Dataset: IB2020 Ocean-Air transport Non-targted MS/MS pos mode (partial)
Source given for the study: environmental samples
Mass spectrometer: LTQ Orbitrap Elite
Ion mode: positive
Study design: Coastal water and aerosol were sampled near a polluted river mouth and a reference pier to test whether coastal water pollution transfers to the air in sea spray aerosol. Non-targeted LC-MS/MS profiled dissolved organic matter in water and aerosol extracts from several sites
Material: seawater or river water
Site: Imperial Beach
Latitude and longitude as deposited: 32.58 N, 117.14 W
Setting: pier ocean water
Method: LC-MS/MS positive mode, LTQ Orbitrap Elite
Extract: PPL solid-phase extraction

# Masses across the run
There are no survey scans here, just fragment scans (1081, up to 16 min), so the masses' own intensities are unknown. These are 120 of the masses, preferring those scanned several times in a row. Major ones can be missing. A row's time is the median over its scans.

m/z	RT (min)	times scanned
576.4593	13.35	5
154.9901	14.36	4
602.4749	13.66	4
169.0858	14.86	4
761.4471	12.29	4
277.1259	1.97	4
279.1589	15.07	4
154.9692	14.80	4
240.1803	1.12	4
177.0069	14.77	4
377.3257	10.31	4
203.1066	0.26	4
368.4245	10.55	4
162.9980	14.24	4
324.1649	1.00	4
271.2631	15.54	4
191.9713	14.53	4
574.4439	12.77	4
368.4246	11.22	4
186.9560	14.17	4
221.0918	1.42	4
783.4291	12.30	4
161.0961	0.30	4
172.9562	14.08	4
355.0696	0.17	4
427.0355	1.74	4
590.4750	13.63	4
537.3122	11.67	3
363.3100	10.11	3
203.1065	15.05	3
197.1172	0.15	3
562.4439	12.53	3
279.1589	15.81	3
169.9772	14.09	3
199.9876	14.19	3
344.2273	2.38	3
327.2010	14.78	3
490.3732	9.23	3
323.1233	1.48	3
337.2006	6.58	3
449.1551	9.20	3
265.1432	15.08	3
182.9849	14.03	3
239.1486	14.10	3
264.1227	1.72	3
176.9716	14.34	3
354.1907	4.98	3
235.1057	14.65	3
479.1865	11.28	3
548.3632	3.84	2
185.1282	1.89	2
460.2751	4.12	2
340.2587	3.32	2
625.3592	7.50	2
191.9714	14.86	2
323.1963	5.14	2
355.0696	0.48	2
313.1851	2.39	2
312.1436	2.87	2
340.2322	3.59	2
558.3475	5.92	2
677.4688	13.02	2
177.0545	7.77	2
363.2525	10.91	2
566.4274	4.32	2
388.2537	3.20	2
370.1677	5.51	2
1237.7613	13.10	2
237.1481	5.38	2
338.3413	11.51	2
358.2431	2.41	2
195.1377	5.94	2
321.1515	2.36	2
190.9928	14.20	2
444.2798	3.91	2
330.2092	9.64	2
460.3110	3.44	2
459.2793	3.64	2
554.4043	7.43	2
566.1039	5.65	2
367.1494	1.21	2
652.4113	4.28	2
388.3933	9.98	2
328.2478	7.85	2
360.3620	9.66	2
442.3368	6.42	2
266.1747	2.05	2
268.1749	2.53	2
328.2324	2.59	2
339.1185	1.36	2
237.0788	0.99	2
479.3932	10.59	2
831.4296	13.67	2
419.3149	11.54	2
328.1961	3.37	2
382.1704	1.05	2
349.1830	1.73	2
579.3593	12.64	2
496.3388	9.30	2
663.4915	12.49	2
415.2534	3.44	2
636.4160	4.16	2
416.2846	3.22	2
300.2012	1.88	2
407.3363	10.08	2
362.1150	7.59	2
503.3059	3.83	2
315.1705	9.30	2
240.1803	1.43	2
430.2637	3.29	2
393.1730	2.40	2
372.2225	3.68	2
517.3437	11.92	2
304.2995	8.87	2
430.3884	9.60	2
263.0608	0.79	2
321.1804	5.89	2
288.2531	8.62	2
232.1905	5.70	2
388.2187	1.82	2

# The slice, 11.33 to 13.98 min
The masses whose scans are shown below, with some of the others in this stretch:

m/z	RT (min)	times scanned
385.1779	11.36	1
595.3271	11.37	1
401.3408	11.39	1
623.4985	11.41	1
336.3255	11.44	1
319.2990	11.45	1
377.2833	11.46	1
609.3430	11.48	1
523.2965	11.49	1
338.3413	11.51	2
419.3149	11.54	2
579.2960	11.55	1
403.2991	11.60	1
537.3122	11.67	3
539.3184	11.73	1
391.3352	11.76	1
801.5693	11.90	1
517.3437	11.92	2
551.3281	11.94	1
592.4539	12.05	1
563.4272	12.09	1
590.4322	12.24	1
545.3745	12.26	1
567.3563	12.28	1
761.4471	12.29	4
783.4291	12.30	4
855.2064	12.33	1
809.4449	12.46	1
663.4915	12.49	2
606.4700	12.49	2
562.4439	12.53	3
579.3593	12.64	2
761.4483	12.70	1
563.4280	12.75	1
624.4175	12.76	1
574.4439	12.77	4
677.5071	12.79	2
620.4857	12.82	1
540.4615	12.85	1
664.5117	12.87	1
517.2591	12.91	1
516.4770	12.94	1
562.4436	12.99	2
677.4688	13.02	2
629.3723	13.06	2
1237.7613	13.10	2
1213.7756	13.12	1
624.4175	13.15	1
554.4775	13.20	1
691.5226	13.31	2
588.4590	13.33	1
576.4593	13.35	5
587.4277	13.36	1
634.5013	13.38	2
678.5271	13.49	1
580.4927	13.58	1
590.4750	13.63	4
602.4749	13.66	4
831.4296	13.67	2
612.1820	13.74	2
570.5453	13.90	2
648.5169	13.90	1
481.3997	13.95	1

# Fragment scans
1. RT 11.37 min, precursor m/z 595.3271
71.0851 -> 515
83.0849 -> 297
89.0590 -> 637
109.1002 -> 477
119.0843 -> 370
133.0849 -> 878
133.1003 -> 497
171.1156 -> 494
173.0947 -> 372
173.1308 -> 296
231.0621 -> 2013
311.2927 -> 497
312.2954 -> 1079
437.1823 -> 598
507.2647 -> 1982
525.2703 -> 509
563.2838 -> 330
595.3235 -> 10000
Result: Low-mass fragments fit 171.1156 C13H15+, 133.1003 C10H13+, 133.0849 C6H13O3+, 109.1002 C8H13+, 89.0590 C4H9O2+, 83.0849 C6H11+, 71.0851 C5H11+. Often a marker: 133.0849 (polyethylene glycol unit), 89.0590 (polyethylene glycol unit); isomers are possible. Formula: undetermined. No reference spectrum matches.

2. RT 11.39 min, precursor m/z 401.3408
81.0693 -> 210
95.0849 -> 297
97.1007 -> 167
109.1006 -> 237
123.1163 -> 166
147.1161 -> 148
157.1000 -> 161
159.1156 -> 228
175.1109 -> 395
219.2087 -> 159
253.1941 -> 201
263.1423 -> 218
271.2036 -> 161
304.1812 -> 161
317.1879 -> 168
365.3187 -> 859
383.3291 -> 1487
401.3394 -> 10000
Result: Ion formula C27H45O2+; adduct and structure open.
Peak formulas, by exact mass: 81.0693 C6H9+; 95.0849 C7H11+; 97.1007 C7H13+; 109.1006 C8H13+; 123.1163 C9H15+; 147.1161 C11H15+; 157.1000 C12H13+; 159.1156 C12H15+; 175.1109 C12H15O+; 219.2087 C16H27+; 271.2036 C19H27O+; 365.3187 C27H41+; 383.3291 C27H43O+; 401.3394 C27H45O2+ (precursor)

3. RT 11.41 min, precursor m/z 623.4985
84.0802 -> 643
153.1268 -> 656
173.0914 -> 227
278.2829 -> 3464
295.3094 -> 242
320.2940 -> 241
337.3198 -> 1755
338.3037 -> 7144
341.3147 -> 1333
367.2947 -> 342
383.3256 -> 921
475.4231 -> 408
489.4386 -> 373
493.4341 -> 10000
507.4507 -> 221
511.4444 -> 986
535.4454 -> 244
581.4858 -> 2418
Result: Ion formula probably C36H67N2O6+.
Peak formulas, by exact mass: 84.0802 C5H10N+; 153.1268 C10H17O+; 278.2829 C19H36N+; 337.3198 C21H41N2O+; 338.3037 C21H40NO2+; 341.3147 C20H41N2O2+; 383.3256 C22H43N2O3+; 475.4231 C30H55N2O2+; 493.4341 C30H57N2O3+; 511.4444 C30H59N2O4+; 581.4858 C34H65N2O5+

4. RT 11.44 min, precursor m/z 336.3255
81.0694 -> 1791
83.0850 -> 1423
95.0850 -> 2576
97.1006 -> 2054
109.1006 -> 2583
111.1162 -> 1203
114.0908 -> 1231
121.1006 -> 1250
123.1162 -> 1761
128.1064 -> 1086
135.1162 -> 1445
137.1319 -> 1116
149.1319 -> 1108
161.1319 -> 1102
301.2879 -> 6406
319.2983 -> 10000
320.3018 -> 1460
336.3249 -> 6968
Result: A weak lead: FA 22:2 amide, C22H41NO, [M+H]+.
Peak formulas, by exact mass: 81.0694 C6H9+; 83.0850 C6H11+; 95.0850 C7H11+; 97.1006 C7H13+; 109.1006 C8H13+; 111.1162 C8H15+; 114.0908 C6H12NO+; 121.1006 C9H13+; 123.1162 C9H15+; 128.1064 C7H14NO+; 135.1162 C10H15+; 137.1319 C10H17+; 149.1319 C11H17+; 161.1319 C12H17+; 301.2879 C22H37+; 319.2983 C22H39O+; 336.3249 C22H42NO+ (precursor)

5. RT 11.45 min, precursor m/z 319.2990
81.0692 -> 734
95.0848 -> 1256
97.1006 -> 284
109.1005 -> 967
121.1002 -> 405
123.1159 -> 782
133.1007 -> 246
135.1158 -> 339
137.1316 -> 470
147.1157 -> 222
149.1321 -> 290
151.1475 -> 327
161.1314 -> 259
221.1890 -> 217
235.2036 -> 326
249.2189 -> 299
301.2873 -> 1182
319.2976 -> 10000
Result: Elutes with scan 4, and the two masses fit one molecule, C22H41NO, as [M+H]+ there and [M+H-NH3]+ here. So this ion is probably C22H39O+.
Peak formulas, by exact mass: 81.0692 C6H9+; 95.0848 C7H11+; 97.1006 C7H13+; 109.1005 C8H13+; 121.1002 C9H13+; 123.1159 C9H15+; 133.1007 C10H13+; 135.1158 C10H15+; 137.1316 C10H17+; 147.1157 C11H15+; 149.1321 C11H17+; 151.1475 C11H19+; 161.1314 C12H17+; 301.2873 C22H37+; 319.2976 C22H39O+ (precursor)

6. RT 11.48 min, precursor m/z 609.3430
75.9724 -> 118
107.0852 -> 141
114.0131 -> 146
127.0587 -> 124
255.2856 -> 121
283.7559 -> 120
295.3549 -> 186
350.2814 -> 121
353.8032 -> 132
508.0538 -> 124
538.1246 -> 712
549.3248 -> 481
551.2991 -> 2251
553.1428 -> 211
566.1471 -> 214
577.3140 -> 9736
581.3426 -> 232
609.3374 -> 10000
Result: Ion formula probably C37H45N4O4+.
Peak formulas, by exact mass: 551.2991 C34H39N4O3+; 577.3140 C36H41N4O3+; 609.3374 C37H45N4O4+ (precursor)
Chance of each structure for C37H44N4O4 [M+H]+: C=Cc1c(C)c2cc3nc(c(C(C)C(=O)OC)c4nc(cc5[nH]c(cc1[nH]2)c(C)c5CC)C(C)=C4C)C(CCC(=O)OC)C3C: 8%; CCc1c(C)c2cc3[nH]c(cc4nc(c(C)c5nc(cc1[nH]2)C(C)=C5CCC(=O)OC)C(CCC(=O)OC)=C4C)c(C)c3CC: 8%; CCC1=C(C)c2cc3[nH]c(cc4[nH]c(cc5nc(c(C)c1n2)C(C)=C5CCC(=O)OC)c(CCC(=O)OC)c4C)c(C)c3CC: 8%; CCn1c(-c2cccnc2C(C)OC)c2c3cc(ccc31)-c1cccc(c1)CC(N)C(=O)N1CCC(C1)C(=O)OCC(C)(C)C2: 6%; CCC1=C(C)c2nc1cc1[nH]c(cc3[nH]c(cc4nc(c2C)C(C)=C4CCC(=O)OC)c(CCC(=O)OC)c3C)c(CC)c1C: 4%; not listed: 66%

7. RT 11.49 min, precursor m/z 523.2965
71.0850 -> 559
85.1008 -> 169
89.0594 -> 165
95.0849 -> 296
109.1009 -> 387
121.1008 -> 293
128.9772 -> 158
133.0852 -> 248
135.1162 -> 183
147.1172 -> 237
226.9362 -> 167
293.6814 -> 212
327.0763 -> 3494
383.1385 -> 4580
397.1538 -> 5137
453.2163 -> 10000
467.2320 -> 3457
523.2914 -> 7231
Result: Mass differences fit C4H8 to 467.2320. Tentative formulas, best first: C32H44O4P+ 0.71. The first would be C32H43O4P as [M+H]+. Under C32H44O4P+: assigned product ions: 467.2320 C28H36O4P+, 453.2163 C27H34O4P+, 397.1538 C23H26O4P+, 383.1385 C22H24O4P+, 327.0763 C18H16O4P+, 71.0850 C5H11+. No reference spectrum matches.

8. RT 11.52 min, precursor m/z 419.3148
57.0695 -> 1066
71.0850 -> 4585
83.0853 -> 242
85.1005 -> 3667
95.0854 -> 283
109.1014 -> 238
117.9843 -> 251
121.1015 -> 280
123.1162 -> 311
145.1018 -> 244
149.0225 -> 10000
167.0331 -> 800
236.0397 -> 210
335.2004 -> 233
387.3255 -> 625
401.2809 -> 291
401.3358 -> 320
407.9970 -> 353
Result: Tentative formulas, best first: C26H43O4+ 0.82. Under C26H43O4+: assigned product ions: 167.0331 C8H7O4+, 149.0225 C8H5O3+, 85.1005 C6H13+, 71.0850 C5H11+, 57.0695 C4H9+. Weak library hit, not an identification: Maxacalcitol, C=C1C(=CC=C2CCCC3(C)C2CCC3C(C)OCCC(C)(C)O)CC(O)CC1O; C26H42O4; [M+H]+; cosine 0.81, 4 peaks.

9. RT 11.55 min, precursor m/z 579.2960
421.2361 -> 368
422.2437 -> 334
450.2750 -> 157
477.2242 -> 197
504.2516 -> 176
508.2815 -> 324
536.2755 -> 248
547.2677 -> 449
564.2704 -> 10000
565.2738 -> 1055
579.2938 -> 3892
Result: Ion C35H39N4O4+, likely [M+H]+ of C35H38N4O4; structure open.
Peak formulas, by exact mass: 547.2677 C34H35N4O3+; 564.2704 C34H36N4O4+•; 579.2938 C35H39N4O4+ (precursor)
Chance of each structure for C35H38N4O4 [M+H]+: CCC1=C(C)C2=NC1=CC1=C(C)C3=C(O)CC(=C4NC(=C(C)C5=NC(=C2)C(C(C)=O)=C5C)C(C)C4CCC(=O)OC)C3=N1: 14%; CCC(O)=C1C2=NC(=C1C)C=C1NC(=C3CC(=O)C4=C(C)C(=CC5=NC(=C2)C(C)=C5CC)N=C34)C(CCC(=O)OC)C1C: 9%; not listed: 77%

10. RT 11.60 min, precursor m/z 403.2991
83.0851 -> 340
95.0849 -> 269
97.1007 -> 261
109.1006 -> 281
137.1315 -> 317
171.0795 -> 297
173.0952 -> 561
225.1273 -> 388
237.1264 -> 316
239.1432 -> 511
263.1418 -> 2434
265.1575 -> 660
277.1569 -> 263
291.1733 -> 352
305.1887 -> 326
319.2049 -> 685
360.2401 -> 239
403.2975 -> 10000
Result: Tentative formulas, best first: C29H39O+ 0.67. Under C29H39O+: assigned product ions: 319.2049 C23H27O+, 305.1887 C22H25O+, 291.1733 C21H23O+, 277.1569 C20H21O+, 265.1575 C19H21O+, 263.1418 C19H19O+, 237.1264 C17H17O+, 225.1273 C16H17O+, 173.0952 C12H13O+, 171.0795 C12H11O+, 137.1315 C10H17+, 109.1006 C8H13+, 97.1007 C7H13+, 95.0849 C7H11+, 83.0851 C6H11+. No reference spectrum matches.

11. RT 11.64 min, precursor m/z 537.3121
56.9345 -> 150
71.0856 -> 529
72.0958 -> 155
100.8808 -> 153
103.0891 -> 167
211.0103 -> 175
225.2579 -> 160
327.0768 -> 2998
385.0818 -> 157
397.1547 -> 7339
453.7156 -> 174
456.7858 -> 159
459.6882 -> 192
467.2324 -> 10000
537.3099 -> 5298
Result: Ion C33H46O4P+, likely [M+H]+ of C33H45O4P; structure open. Likely class: Organic phosphoric acids and derivatives.
Peak formulas, by exact mass: 71.0856 C5H11+; 327.0768 C18H16O4P+; 397.1547 C23H26O4P+; 467.2324 C28H36O4P+; 537.3099 C33H46O4P+ (precursor)
Chance of each structure for C33H45O4P [M+H]+: tris[4-(2-methylbutan-2-yl)phenyl] phosphate, CCC(C)(C)c1ccc(OP(=O)(Oc2ccc(C(C)(C)CC)cc2)Oc2ccc(C(C)(C)CC)cc2)cc1: 49%; tris[2-(2-methylbutan-2-yl)phenyl] phosphate, CCC(C)(C)c1ccccc1OP(=O)(Oc1ccccc1C(C)(C)CC)Oc1ccccc1C(C)(C)CC: 5%; not listed: 46%

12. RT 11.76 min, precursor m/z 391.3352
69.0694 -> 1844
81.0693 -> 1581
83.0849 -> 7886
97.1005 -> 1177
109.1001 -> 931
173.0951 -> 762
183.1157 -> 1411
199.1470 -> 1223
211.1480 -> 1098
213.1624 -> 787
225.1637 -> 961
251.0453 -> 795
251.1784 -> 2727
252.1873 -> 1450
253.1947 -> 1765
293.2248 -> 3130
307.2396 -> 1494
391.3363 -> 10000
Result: Ion formula C29H43+; adduct and structure open. Likely class: Steroids and steroid derivatives.
Peak formulas, by exact mass: 69.0694 C5H9+; 81.0693 C6H9+; 83.0849 C6H11+; 97.1005 C7H13+; 109.1001 C8H13+; 183.1157 C14H15+; 199.1470 C15H19+; 211.1480 C16H19+; 213.1624 C16H21+; 225.1637 C17H21+; 251.1784 C19H23+; 253.1947 C19H25+; 293.2248 C22H29+; 307.2396 C23H31+; 391.3363 C29H43+ (precursor)
Chance of each structure for C29H46O2 [M+H-2H2O]+: CCC(C=CC(C)C1CC=C2C3=C(CCC21C)C1(C)CCC(O)CC1(O)CC3)C(C)C: 10%; not listed: 90%

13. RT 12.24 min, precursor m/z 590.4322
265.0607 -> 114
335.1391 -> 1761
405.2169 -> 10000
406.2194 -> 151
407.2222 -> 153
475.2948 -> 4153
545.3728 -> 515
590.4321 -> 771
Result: Formula only (level 4): ion C35H61NO4P+; adduct uncertain.
Peak formulas, by exact mass: 335.1391 C18H24O4P+; 405.2169 C23H34O4P+; 475.2948 C28H44O4P+; 545.3728 C33H54O4P+; 590.4321 C35H61NO4P+ (precursor)

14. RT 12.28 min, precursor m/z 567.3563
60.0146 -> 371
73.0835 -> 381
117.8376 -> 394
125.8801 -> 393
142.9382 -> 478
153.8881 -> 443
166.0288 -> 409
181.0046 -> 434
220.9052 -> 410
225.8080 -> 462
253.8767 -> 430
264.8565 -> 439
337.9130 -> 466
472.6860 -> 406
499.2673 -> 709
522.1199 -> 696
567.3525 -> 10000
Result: Ion formula probably C33H53NaO4P+. Another ion of the same compound would help confirm this.

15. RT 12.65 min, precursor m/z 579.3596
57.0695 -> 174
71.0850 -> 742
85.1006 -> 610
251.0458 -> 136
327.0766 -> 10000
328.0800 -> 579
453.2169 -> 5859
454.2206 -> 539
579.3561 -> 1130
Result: Ion C36H52O4P+, likely [M+H]+ of C36H51O4P; structure open. Likely class: Organic phosphoric acids and derivatives.
Peak formulas, by exact mass: 71.0850 C5H11+; 85.1006 C6H13+; 327.0766 C18H16O4P+; 453.2169 C27H34O4P+; 579.3561 C36H52O4P+ (precursor)
Chance of each structure for C36H51O4P [M+H]+: bis(4-nonylphenyl) phenyl phosphate, CCCCCCCCCc1ccc(OP(=O)(Oc2ccccc2)Oc2ccc(CCCCCCCCC)cc2)cc1: 5%; bis(2-nonylphenyl) phenyl phosphate, CCCCCCCCCc1ccccc1OP(=O)(Oc1ccccc1)Oc1ccccc1CCCCCCCCC: 5%; not listed: 90%

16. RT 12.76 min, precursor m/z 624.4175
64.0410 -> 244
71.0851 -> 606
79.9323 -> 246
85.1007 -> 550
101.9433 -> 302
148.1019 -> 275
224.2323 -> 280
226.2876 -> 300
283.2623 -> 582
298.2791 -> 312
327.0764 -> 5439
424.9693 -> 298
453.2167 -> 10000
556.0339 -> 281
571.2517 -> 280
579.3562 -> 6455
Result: Mass differences fit C2H7N to 579.3562. Low-mass fragments fit 85.1007 C6H13+, 71.0851 C5H11+. Tentative formulas, best first: C38H59NO4P+ 0.15. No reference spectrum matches.

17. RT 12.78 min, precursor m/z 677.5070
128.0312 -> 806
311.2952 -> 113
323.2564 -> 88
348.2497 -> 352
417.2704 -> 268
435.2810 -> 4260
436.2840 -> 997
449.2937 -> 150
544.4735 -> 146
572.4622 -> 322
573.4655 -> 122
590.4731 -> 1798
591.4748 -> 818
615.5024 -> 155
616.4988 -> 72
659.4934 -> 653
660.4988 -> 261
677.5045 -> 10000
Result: Ion C37H70N2NaO7+, likely [M+Na]+ of C37H70N2O7; structure open. Likely class: Carboxylic acids and derivatives.
Peak formulas, by exact mass: 128.0312 C3H7NNaO3+; 348.2497 C19H35NNaO3+; 417.2704 C22H38N2NaO4+; 435.2810 C22H40N2NaO5+; 572.4622 C34H63NNaO4+; 659.4934 C37H68N2NaO6+; 677.5045 C37H70N2NaO7+ (precursor)
Chance of each structure for C37H70N2O7 [M+Na]+: CC(C)CCCCCCCCCCCC(=O)OC(CCCCCCCCCCCC(C)C)CC(=O)NCC(=O)NC(CO)C(=O)O: 48%; NAGlySer 15:0/17:0, CCCCCCCCCCCCCCC(=O)OC(CCCCCCCC)CCCCCCCC(=O)NCC(=O)NC(CO)C(=O)O: 7%; CCCC(C)CCCCCCCCCC(CC(=O)NCC(=O)NC(CO)C(=O)O)OC(=O)CCCCCCCCCCCC(C)C: 5%; not listed: 40%

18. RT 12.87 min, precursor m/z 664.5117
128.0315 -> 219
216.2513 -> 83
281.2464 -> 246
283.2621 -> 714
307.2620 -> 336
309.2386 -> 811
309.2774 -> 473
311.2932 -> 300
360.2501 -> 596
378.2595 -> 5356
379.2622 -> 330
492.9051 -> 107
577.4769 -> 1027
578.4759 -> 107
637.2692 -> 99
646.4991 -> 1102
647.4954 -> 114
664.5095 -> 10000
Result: Ion C37H71NNaO7+, likely [M+Na]+ of C37H71NO7; structure open.
Peak formulas, by exact mass: 128.0315 C3H7NNaO3+; 281.2464 C18H33O2+; 283.2621 C18H35O2+; 307.2620 C20H35O2+; 309.2386 C17H34NaO3+; 309.2774 C20H37O2+; 311.2932 C20H39O2+; 360.2501 C20H35NNaO3+; 378.2595 C20H37NNaO4+; 577.4769 C34H66NaO5+; 646.4991 C37H69NNaO6+; 664.5095 C37H71NNaO7+ (precursor)
Chance of each structure for C37H71NO7 [M+Na]+: CC(C)CCCCCCCCCCCC(O)CC(=O)OC(CCCCCCCCCCCC(C)C)CC(=O)NC(CO)C(=O)O (in silico): 16%; not listed: 84%

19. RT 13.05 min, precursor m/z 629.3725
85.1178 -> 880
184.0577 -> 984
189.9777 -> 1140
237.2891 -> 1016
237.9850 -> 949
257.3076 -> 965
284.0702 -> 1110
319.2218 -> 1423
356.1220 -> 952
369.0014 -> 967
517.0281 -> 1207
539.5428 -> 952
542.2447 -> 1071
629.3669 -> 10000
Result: Ion formula C38H55NaO4P+; adduct and structure open. Another ion of the same compound would help confirm this.

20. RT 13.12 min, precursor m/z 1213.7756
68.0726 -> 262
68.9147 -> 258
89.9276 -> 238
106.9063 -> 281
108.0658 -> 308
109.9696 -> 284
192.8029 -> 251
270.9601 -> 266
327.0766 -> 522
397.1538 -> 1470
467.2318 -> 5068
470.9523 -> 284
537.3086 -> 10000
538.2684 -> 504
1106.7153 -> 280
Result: Ion formula probably C76H111O8P2+. Another ion of the same compound would help confirm this. Much of the strong signal is not assigned to this ion.

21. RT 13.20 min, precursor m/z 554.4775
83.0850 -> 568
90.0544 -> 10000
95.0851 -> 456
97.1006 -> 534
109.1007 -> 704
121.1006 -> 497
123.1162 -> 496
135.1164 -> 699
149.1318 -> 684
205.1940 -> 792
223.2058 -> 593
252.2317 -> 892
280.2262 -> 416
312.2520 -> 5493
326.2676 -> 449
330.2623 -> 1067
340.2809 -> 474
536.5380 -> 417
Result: Ion C33H64NO5+, likely [M+H]+ of C33H63NO5; structure open. Likely class: Carboxylic acids and derivatives.
Peak formulas, by exact mass: 83.0850 C6H11+; 90.0544 C3H8NO2+; 95.0851 C7H11+; 97.1006 C7H13+; 109.1007 C8H13+; 121.1006 C9H13+; 123.1162 C9H15+; 135.1164 C10H15+; 149.1318 C11H17+; 205.1940 C15H25+; 252.2317 C16H30NO+; 280.2262 C17H30NO2+; 312.2520 C18H34NO3+; 326.2676 C19H36NO3+; 330.2623 C18H36NO4+
Chance of each structure for C33H63NO5 [M+H]+: COC(=O)CNC(=O)CC(CCCCCCCCCC(C)C)OC(=O)CCCCCCCCCCCC(C)C (in silico): 21%; not listed: 79%

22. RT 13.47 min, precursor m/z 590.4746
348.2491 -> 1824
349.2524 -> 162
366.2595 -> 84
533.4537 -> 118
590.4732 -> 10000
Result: Ion C34H65NNaO5+, likely [M+Na]+ of C34H65NO5; structure open. Likely class: Carboxylic acids and derivatives.
Peak formulas, by exact mass: 348.2491 C19H35NNaO3+; 366.2595 C19H37NNaO4+; 533.4537 C34H61O4+; 590.4732 C34H65NNaO5+ (precursor)
Chance of each structure for C34H65NO5 [M+Na]+: CC(C)CCCCCCCCCCCC(=O)OC(CCCCCCCCCCCC(C)C)CC(=O)NCC(=O)O: 49%; NAGly 15:0/17:0, CCCCCCCCCCCCCCC(=O)OC(CCCCCCCC)CCCCCCCC(=O)NCC(=O)O: 16%; CCCCCCCCCCCCCCC(CC(=O)NCC(=O)O)OC(=O)CCCCCCCCCCCC(C)C: 5%; not listed: 30%

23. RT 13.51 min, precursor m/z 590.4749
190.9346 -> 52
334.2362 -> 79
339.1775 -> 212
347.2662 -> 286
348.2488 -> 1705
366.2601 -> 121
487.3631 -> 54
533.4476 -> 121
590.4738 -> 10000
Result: Ion C34H65NNaO5+, likely [M+Na]+ of C34H65NO5; structure open. Likely class: Carboxylic acids and derivatives.
Peak formulas, by exact mass: 348.2488 C19H35NNaO3+; 366.2601 C19H37NNaO4+; 590.4738 C34H65NNaO5+ (precursor)
Chance of each structure for C34H65NO5 [M+Na]+: CC(C)CCCCCCCCCCCC(=O)OC(CCCCCCCCCCCC(C)C)CC(=O)NCC(=O)O: 49%; NAGly 15:0/17:0, CCCCCCCCCCCCCCC(=O)OC(CCCCCCCC)CCCCCCCC(=O)NCC(=O)O: 16%; CCCCCCCCCCCCCCC(CC(=O)NCC(=O)O)OC(=O)CCCCCCCCCCCC(C)C: 5%; not listed: 30%

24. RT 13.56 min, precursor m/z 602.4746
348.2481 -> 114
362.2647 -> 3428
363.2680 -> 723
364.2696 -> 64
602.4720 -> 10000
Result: Ion C35H65NNaO5+, likely [M+Na]+ of C35H65NO5; structure open. Likely class: Carboxylic acids and derivatives.
Peak formulas, by exact mass: 362.2647 C20H37NNaO3+; 602.4720 C35H65NNaO5+ (precursor)
Chance of each structure for C35H65NO5 [M+Na]+: COC(=O)CNC(=O)CC(CCCCCCCCCCCC(C)C)OC(=O)CCC=CCCCCCCCC(C)C: 13%; 2-[9-[(Z)-pentadec-9-enoyl]oxyoctadecanoylamino]acetic acid, CCCCCC=CCCCCCCCC(=O)OC(CCCCCCCCC)CCCCCCCC(=O)NCC(=O)O: 12%; CC(C)CCCCCCCC=CCCC(=O)OC(CCCCCCCCCCCCC(C)C)CC(=O)NCC(=O)O (in silico): 7%; not listed: 68%

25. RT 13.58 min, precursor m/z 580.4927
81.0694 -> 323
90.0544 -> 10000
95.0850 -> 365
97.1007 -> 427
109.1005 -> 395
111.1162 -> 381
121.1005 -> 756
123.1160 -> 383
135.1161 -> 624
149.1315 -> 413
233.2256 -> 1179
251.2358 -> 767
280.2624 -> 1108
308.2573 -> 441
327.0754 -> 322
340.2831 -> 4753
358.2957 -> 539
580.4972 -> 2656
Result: Elutes with scan 24, and together they fit one molecule, C35H65NO5, as [M+Na]+ there and [M+H]+ here. The ion is then C35H66NO5+.
Peak formulas, by exact mass: 90.0544 C3H8NO2+; 97.1007 C7H13+; 121.1005 C9H13+; 135.1161 C10H15+; 149.1315 C11H17+; 233.2256 C17H29+; 251.2358 C17H31O+; 280.2624 C18H34NO+; 308.2573 C19H34NO2+; 340.2831 C20H38NO3+; 580.4972 C35H66NO5+ (precursor)

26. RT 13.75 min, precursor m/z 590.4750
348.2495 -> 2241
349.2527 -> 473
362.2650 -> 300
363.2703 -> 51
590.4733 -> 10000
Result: Ion C34H65NNaO5+, likely [M+Na]+ of C34H65NO5; structure open. Likely class: Carboxylic acids and derivatives.
Peak formulas, by exact mass: 348.2495 C19H35NNaO3+; 362.2650 C20H37NNaO3+; 590.4733 C34H65NNaO5+ (precursor)

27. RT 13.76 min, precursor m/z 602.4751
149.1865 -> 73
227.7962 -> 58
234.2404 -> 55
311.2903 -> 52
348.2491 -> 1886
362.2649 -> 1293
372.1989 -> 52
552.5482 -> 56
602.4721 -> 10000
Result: Ion C35H65NNaO5+, likely [M+Na]+ of C35H65NO5; structure open. Likely class: Carboxylic acids and derivatives.
Peak formulas, by exact mass: 348.2491 C19H35NNaO3+; 362.2649 C20H37NNaO3+; 602.4721 C35H65NNaO5+ (precursor)
Chance of each structure for C35H65NO5 [M+Na]+: 2-[9-[(Z)-hexadec-9-enoyl]oxyheptadecanoylamino]acetic acid, CCCCCCC=CCCCCCCCC(=O)OC(CCCCCCCC)CCCCCCCC(=O)NCC(=O)O: 18%; COC(=O)CNC(=O)CC(CCCCCCCCCCCC(C)C)OC(=O)CCC=CCCCCCCCC(C)C: 10%; 2-[9-[(Z)-pentadec-9-enoyl]oxyoctadecanoylamino]acetic acid, CCCCCC=CCCCCCCCC(=O)OC(CCCCCCCCC)CCCCCCCC(=O)NCC(=O)O: 4%; CC(C)CCCCCCCC=CCCC(=O)OC(CCCCCCCCCCCCC(C)C)CC(=O)NCC(=O)O (in silico): 3%; not listed: 65%

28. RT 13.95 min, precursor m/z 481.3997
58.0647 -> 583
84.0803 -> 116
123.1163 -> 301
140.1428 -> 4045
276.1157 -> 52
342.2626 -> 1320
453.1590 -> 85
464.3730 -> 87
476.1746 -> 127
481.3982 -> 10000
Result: Ion C28H53N2O4+, likely [M+H]+ of C28H52N2O4; structure open. Likely class: Fatty Acyls.
Peak formulas, by exact mass: 58.0647 C3H8N+; 123.1163 C9H15+; 140.1428 C9H18N+; 342.2626 C19H36NO4+; 481.3982 C28H53N2O4+ (precursor)

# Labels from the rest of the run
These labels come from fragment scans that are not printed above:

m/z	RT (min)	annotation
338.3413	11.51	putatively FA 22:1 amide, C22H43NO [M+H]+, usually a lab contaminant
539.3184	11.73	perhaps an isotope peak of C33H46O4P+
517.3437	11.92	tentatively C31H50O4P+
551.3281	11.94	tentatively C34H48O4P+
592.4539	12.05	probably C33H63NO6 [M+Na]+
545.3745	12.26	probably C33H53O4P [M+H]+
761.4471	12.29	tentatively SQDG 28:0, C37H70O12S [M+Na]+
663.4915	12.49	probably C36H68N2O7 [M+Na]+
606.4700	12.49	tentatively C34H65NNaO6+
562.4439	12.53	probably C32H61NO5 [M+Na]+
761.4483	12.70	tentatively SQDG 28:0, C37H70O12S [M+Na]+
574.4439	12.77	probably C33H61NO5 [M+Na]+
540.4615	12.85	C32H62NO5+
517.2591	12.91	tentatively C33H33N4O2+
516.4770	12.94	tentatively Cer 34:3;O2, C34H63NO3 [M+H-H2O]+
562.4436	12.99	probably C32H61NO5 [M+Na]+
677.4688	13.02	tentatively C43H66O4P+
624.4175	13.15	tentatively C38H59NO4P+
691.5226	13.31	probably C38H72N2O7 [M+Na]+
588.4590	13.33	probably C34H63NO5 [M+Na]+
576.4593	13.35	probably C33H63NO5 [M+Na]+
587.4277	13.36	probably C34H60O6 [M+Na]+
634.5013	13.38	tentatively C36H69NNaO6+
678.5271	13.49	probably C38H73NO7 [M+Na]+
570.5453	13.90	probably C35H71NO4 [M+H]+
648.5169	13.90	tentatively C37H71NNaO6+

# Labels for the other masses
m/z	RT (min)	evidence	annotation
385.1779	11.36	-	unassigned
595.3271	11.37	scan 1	unassigned
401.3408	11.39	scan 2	C27H45O2+
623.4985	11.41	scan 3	tentatively C36H67N2O6+
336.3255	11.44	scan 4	tentatively FA 22:2 amide, C22H41NO [M+H]+, usually a lab contaminant
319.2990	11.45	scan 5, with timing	probably [M+H-NH3]+ of the molecule that gives 336.3255 (tentatively FA 22:2 amide), usually a lab contaminant
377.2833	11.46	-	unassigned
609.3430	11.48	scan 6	tentatively C37H45N4O4+
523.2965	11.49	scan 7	unassigned
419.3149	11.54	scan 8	unassigned
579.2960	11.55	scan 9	probably C35H38N4O4 [M+H]+
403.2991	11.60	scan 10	unassigned
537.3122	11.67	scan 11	probably C33H45O4P [M+H]+
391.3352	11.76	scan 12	C29H43+
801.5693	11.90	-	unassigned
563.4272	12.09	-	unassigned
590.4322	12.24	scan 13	C35H61NO4P+
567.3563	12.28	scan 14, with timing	probably [M+Na]+ of the molecule that gives 545.3745 (C33H53O4P)
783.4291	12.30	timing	probably [M+2Na-H]+ of the molecule that gives 761.4471 (tentatively SQDG 28:0)
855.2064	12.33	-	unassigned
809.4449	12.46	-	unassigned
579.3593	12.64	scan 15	probably C36H51O4P [M+H]+
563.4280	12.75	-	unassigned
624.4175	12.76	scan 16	unassigned
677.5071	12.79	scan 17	probably C37H70N2O7 [M+Na]+
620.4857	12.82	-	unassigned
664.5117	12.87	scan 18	probably C37H71NO7 [M+Na]+
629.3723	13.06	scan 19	probably C38H55NaO4P+
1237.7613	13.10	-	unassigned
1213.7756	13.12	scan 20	tentatively C76H111O8P2+ (the spectrum may be mixed)
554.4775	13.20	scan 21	probably C33H63NO5 [M+H]+
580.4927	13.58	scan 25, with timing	probably [M+H]+ of the molecule that gives 602.4749 (C35H65NO5)
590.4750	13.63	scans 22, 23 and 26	probably C34H65NO5 [M+Na]+
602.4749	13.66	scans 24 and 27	probably C35H65NO5 [M+Na]+
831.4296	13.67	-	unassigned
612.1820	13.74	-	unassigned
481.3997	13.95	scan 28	probably C28H52N2O4 [M+H]+

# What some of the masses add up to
- At 11.44 min, 2 masses probably come from one molecule, tentatively FA 22:2 amide (C22H41NO), usually a lab contaminant: 336.3255 [M+H]+ and 319.2990 [M+H-NH3]+.
- At 12.26 min, 2 masses probably come from one molecule, C33H53O4P: 545.3745 [M+H]+ and 567.3563 [M+Na]+.
- At 12.29 min, 2 masses probably come from one molecule, tentatively SQDG 28:0 (C37H70O12S): 761.4471 [M+Na]+ and 783.4291 [M+2Na-H]+.
- At 13.66 min, 2 masses probably come from one molecule, C35H65NO5: 602.4749 [M+Na]+ and 580.4927 [M+H]+.